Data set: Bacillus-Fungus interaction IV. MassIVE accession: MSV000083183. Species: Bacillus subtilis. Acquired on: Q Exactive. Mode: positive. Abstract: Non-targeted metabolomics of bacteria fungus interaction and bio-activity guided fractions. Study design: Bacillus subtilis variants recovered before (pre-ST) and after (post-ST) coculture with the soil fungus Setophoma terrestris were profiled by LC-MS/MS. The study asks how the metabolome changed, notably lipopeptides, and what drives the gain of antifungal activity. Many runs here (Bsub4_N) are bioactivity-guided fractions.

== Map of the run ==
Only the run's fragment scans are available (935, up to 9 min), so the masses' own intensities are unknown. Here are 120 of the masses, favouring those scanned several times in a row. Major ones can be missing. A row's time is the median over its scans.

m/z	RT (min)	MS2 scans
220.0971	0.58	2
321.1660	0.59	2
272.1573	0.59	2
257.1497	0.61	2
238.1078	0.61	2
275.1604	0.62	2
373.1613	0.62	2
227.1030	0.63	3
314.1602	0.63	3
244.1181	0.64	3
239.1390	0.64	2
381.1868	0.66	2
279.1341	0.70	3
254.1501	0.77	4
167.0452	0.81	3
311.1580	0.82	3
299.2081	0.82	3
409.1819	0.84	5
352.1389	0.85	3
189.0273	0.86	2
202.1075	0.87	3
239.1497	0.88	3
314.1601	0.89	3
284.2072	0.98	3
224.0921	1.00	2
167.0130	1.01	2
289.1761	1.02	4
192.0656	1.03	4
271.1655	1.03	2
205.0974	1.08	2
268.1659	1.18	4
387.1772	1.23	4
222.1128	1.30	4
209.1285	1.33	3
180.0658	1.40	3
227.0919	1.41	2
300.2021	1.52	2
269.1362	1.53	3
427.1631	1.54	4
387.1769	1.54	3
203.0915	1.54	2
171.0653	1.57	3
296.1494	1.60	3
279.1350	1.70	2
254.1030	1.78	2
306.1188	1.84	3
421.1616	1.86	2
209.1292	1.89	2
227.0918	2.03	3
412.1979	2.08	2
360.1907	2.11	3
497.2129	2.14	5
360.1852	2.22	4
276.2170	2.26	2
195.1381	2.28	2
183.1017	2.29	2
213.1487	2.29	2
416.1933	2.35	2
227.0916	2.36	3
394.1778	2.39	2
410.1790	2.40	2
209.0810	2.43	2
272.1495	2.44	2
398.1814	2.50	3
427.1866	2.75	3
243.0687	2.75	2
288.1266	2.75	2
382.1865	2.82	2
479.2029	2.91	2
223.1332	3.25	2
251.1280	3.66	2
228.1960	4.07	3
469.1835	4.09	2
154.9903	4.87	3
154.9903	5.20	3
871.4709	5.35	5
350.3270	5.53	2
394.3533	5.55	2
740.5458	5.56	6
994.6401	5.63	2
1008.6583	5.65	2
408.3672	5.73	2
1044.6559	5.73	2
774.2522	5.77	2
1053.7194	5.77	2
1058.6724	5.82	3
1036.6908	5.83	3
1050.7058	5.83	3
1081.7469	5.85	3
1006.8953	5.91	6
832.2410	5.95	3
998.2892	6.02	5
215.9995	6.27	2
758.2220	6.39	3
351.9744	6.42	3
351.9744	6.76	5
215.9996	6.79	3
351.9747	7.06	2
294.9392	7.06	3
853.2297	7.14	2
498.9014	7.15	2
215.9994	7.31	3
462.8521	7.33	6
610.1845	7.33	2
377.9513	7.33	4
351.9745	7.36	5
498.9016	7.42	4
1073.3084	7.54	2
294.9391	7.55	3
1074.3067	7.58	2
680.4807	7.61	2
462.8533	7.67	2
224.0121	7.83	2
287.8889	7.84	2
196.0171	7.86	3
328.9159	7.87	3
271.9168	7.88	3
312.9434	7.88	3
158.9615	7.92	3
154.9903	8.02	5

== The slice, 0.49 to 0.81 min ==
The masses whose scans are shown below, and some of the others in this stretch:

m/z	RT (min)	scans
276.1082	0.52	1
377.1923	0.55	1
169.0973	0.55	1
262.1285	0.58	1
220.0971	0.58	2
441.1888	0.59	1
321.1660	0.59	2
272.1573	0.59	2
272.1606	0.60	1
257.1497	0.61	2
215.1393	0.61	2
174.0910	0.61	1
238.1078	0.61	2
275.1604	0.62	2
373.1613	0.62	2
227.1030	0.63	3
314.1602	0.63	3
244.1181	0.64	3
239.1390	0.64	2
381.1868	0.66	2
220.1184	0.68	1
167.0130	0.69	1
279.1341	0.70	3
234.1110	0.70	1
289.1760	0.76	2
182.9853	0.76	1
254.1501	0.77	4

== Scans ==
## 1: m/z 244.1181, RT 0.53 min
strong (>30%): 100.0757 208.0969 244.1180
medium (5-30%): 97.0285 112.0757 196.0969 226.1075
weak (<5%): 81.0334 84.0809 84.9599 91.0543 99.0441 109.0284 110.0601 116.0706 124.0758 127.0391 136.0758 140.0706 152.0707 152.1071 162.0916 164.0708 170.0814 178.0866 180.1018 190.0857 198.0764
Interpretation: Peaks explained: 226.1075 C11H16NO4+, 208.0969 C11H14NO3+, 112.0757 C6H10NO+, 100.0757 C5H10NO+. Ion formula C11H18NO5+; adduct and structure open. (p = 0.99) Class: Organooxygen compounds.

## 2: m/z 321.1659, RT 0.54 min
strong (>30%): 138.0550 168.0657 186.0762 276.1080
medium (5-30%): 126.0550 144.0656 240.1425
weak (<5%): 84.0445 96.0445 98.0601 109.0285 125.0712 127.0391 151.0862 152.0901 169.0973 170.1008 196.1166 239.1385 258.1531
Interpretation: Assigned ions: 276.1080 C11H18NO7+, 186.0762 C8H12NO4+, 138.0550 C7H8NO2+. Ion formula C13H25N2O7+; adduct and structure open. (p = 1.00) Class: Organooxygen compounds.

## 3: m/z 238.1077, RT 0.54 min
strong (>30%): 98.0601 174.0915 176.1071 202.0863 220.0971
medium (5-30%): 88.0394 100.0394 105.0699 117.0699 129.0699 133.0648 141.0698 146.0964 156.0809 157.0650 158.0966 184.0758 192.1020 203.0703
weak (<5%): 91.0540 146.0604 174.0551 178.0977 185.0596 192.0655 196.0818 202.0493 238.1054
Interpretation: Assigned product ions: 202.0863 C12H12NO2+, 176.1071 C11H14NO+, 174.0915 C11H12NO+. Likely formula C12H15NO4 ([M+H]+, ion C12H16NO4+). (p = 0.94)

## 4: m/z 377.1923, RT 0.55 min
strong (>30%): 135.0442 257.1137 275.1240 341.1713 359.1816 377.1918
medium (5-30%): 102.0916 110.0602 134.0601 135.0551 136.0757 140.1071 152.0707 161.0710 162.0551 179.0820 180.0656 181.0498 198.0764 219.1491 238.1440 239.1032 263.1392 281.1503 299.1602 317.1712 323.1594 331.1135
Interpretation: Fragment formulas: 359.1816 C16H27N2O7+, 341.1713 C16H25N2O6+, 317.1712 C14H25N2O6+, 275.1240 C11H19N2O6+, 257.1137 C11H17N2O5+, 135.0442 C8H7O2+. Likely formula C16H28N2O8 ([M+H]+, ion C16H29N2O8+). (p = 0.93) Class: Organooxygen compounds.

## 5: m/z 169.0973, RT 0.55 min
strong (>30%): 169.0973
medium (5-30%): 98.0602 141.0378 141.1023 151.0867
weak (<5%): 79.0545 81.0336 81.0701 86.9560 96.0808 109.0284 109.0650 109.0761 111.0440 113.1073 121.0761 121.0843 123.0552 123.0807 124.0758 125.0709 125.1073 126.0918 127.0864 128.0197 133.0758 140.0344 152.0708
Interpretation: Peaks explained: 151.0867 C8H11N2O+, 98.0602 C5H8NO+. Ion formula C8H13N2O2+; adduct and structure open. (p = 0.99)

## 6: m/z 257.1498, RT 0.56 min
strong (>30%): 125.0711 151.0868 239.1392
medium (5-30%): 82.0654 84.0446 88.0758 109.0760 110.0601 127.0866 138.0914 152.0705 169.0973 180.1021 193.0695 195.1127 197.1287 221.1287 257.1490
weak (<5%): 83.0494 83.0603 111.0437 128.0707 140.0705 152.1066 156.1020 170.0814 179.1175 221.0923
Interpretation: Ion formula C12H21N2O4+; adduct and structure open. This ion alone may not settle the call. (p = 0.93)

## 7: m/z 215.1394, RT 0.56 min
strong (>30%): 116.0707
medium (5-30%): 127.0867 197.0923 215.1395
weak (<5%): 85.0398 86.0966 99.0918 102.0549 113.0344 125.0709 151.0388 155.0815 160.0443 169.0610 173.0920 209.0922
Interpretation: Fragments: 127.0867 C6H11N2O+, 116.0707 C5H10NO2+. Likely formula C10H18N2O3 ([M+H]+, ion C10H19N2O3+). (p = 0.91)

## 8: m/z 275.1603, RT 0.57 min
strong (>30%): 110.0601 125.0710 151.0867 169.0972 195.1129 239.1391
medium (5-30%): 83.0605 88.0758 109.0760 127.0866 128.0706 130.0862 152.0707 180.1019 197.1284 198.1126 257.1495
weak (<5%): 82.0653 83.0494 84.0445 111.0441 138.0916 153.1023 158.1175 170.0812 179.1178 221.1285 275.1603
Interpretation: Fragments: 239.1391 C12H19N2O3+, 169.0972 C8H13N2O2+, 151.0867 C8H11N2O+, 125.0710 C6H9N2O+. Likely formula C12H22N2O5 ([M+H]+, ion C12H23N2O5+). (p = 1.00) Class: Organooxygen compounds.

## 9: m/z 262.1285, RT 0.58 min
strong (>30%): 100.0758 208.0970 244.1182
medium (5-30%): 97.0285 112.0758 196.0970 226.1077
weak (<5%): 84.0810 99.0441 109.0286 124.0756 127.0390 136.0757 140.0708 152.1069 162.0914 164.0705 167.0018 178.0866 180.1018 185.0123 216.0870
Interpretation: Fragments: 244.1182 C11H18NO5+, 226.1077 C11H16NO4+, 208.0970 C11H14NO3+, 196.0970 C10H14NO3+, 112.0758 C6H10NO+, 100.0758 C5H10NO+. Likely formula C11H19NO6 ([M+H]+, ion C11H20NO6+). (p = 0.98). Class: Organooxygen compounds.
Ranked candidates for C11H19NO6 [M+H]+: O=C1CCCCN1CC1(O)OC(CO)C(O)C1O (in silico) 0.12 | CC1CCC(=O)N1CC1(O)OCC(O)C(O)C1O 0.07 | O=C1CCCCN1CC1(O)OCC(O)C(O)C1O (in silico) 0.05 | O=C1CCCCN1C1OC(CO)C(O)C(O)C1O 0.05 | not listed 0.71

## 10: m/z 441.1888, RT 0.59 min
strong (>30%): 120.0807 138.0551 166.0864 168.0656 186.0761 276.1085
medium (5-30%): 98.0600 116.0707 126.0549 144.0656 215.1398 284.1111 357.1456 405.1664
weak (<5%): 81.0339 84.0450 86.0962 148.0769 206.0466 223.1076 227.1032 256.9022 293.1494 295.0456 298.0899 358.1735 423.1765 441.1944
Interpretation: Assigned ions: 276.1085 C11H18NO7+, 186.0761 C8H12NO4+, 168.0656 C8H10NO3+, 166.0864 C9H12NO2+, 138.0551 C7H8NO2+, 120.0807 C8H10N+. Likely formula C20H28N2O9 ([M+H]+, ion C20H29N2O9+). (p = 0.96)

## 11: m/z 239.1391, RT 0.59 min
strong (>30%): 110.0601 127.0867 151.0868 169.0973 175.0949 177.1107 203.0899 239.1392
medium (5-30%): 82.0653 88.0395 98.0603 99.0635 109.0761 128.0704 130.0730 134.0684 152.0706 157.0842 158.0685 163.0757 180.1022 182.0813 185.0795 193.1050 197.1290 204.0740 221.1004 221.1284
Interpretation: Appears at about the same time as scan 8, and together they fit one molecule, C12H22N2O5, as [M+H]+ there and [M+H-2H2O]+ here. So this ion is probably C12H19N2O3+.

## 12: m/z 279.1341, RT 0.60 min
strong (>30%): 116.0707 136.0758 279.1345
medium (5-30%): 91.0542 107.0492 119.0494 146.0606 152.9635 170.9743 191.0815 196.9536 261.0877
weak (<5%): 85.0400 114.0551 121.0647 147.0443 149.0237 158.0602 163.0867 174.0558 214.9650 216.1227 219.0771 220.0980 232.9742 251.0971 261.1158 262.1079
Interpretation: Assigned ions: 136.0758 C8H10NO+, 116.0707 C5H10NO2+, 91.0542 C7H7+. Tentative: tyrosyl-proline (C14H18N2O4, [M+H]+), NC(Cc1ccc(O)cc1)C(=O)N1CCCC1C(=O)O, or a close isomer.

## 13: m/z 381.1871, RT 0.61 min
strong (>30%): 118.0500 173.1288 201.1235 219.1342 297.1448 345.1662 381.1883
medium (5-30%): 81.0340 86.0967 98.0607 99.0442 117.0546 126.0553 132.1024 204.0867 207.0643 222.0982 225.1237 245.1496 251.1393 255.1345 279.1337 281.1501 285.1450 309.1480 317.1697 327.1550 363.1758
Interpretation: Likely formula C15H28N2O9 ([M+H]+, ion C15H29N2O9+). (p = 0.96).
Ranked candidates for C15H28N2O9 [M+H]+: CC(C)CC(NC(=O)C(CO)NCC(=O)C(O)C(O)C(O)CO)C(=O)O (in silico) 0.10 | not listed 0.90

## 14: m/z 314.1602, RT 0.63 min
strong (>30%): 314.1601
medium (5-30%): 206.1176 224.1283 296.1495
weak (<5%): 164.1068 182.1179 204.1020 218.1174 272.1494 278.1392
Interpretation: Assigned product ions: 296.1495 C15H22NO5+, 224.1283 C12H18NO3+, 206.1176 C12H16NO2+. Likely formula C15H23NO6 ([M+H]+, ion C15H24NO6+). (p = 0.77)

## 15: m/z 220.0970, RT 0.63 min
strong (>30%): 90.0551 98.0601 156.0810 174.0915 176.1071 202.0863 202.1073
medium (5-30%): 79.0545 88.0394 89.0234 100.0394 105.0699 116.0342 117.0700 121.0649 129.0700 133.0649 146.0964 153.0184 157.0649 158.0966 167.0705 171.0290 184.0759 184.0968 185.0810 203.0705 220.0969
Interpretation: Elutes with scan 3, and together they fit one molecule, C12H15NO4, as [M+H]+ there and [M+H-H2O]+ here. The ion is then C12H14NO3+.

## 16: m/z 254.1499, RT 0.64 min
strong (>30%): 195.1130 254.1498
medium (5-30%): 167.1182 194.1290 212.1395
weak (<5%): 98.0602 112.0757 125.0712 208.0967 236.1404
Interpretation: Likely formula C12H19N3O3 ([M+H]+, ion C12H20N3O3+). (p = 0.98). Class: Carboxylic acids and derivatives.
Ranked candidates for C12H19N3O3 [M+H]+: CC(=O)NCCCC1NC(=O)C2CCCN2C1=O (in silico) 0.22 | not listed 0.78

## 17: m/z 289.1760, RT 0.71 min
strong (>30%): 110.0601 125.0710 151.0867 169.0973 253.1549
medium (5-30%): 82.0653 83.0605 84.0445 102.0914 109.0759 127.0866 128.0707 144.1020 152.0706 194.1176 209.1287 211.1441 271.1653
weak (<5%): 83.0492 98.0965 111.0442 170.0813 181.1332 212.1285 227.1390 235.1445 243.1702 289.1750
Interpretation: Peaks explained: 253.1549 C13H21N2O3+, 209.1287 C11H17N2O2+, 169.0973 C8H13N2O2+, 151.0867 C8H11N2O+, 125.0710 C6H9N2O+, 110.0601 C6H8NO+. Likely formula C13H24N2O5 ([M+H]+, ion C13H25N2O5+). (p = 0.99) Class: Organooxygen compounds.

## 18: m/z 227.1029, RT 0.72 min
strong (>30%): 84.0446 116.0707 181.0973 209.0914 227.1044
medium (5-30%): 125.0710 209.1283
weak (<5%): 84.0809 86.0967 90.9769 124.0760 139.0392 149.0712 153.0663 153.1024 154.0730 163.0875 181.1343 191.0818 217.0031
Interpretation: Peaks explained: 209.0914 C10H13N2O3+, 116.0707 C5H10NO2+, 84.0446 C4H6NO+. Tentatively PyroGlu-Pro, O=C1CCC(C(=O)N2CCCC2C(=O)O)N1 or a related isomer (C10H14N2O4, [M+H]+). (p = 0.52) Class: Carboxylic acids and derivatives.

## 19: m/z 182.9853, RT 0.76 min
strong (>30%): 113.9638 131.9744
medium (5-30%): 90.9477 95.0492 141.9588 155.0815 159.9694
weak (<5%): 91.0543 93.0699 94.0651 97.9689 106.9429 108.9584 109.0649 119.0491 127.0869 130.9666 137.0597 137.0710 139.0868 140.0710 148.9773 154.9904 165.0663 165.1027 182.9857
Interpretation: Likely inorganic or metal-containing ion. (p = 0.80)

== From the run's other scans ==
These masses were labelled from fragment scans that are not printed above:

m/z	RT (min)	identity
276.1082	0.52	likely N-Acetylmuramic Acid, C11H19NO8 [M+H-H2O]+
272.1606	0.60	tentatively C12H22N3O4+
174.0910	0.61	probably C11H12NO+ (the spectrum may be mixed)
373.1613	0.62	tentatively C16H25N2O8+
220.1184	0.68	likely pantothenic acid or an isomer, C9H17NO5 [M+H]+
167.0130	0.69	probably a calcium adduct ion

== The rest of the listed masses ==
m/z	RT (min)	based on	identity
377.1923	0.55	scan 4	probably C16H28N2O8 [M+H]+
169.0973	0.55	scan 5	C8H13N2O2+
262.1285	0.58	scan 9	probably C11H19NO6 [M+H]+
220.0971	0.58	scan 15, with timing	probably [M+H-H2O]+ of the molecule that gives 238.1078 (C12H15NO4)
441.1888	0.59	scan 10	probably C20H28N2O9 [M+H]+
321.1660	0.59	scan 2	C13H25N2O7+
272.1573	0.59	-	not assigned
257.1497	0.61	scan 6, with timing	probably [M+H-H2O]+ of the molecule that gives 275.1604 (C12H22N2O5)
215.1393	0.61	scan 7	probably C10H18N2O3 [M+H]+
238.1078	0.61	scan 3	probably C12H15NO4 [M+H]+
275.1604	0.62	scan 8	probably C12H22N2O5 [M+H]+
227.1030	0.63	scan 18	tentatively PyroGlu-Pro or an isomer, C10H14N2O4 [M+H]+
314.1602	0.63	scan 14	probably C15H23NO6 [M+H]+
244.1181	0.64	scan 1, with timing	probably [M+H-H2O]+ of the molecule that gives 262.1285 (C11H19NO6)
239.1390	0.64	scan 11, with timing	probably [M+H-2H2O]+ of the molecule that gives 275.1604 (C12H22N2O5)
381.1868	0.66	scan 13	probably C15H28N2O9 [M+H]+
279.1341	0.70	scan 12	tentatively tyrosyl-proline or an isomer, C14H18N2O4 [M+H]+
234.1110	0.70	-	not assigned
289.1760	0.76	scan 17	probably C13H24N2O5 [M+H]+
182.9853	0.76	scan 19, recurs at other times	probably an inorganic or metal-containing ion (perhaps background, or a peak's tail)
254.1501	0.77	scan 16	probably C12H19N3O3 [M+H]+

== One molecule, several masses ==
- At 0.58 min, 2 masses probably come from one molecule, C11H19NO6: 262.1285 [M+H]+ and 244.1181 [M+H-H2O]+.
- At 0.61 min, 2 masses probably come from one molecule, C12H15NO4: 238.1078 [M+H]+ and 220.0971 [M+H-H2O]+.
- At 0.62 min, 3 masses probably come from one molecule, C12H22N2O5: 275.1604 [M+H]+, 257.1497 [M+H-H2O]+ and 239.1390 [M+H-2H2O]+.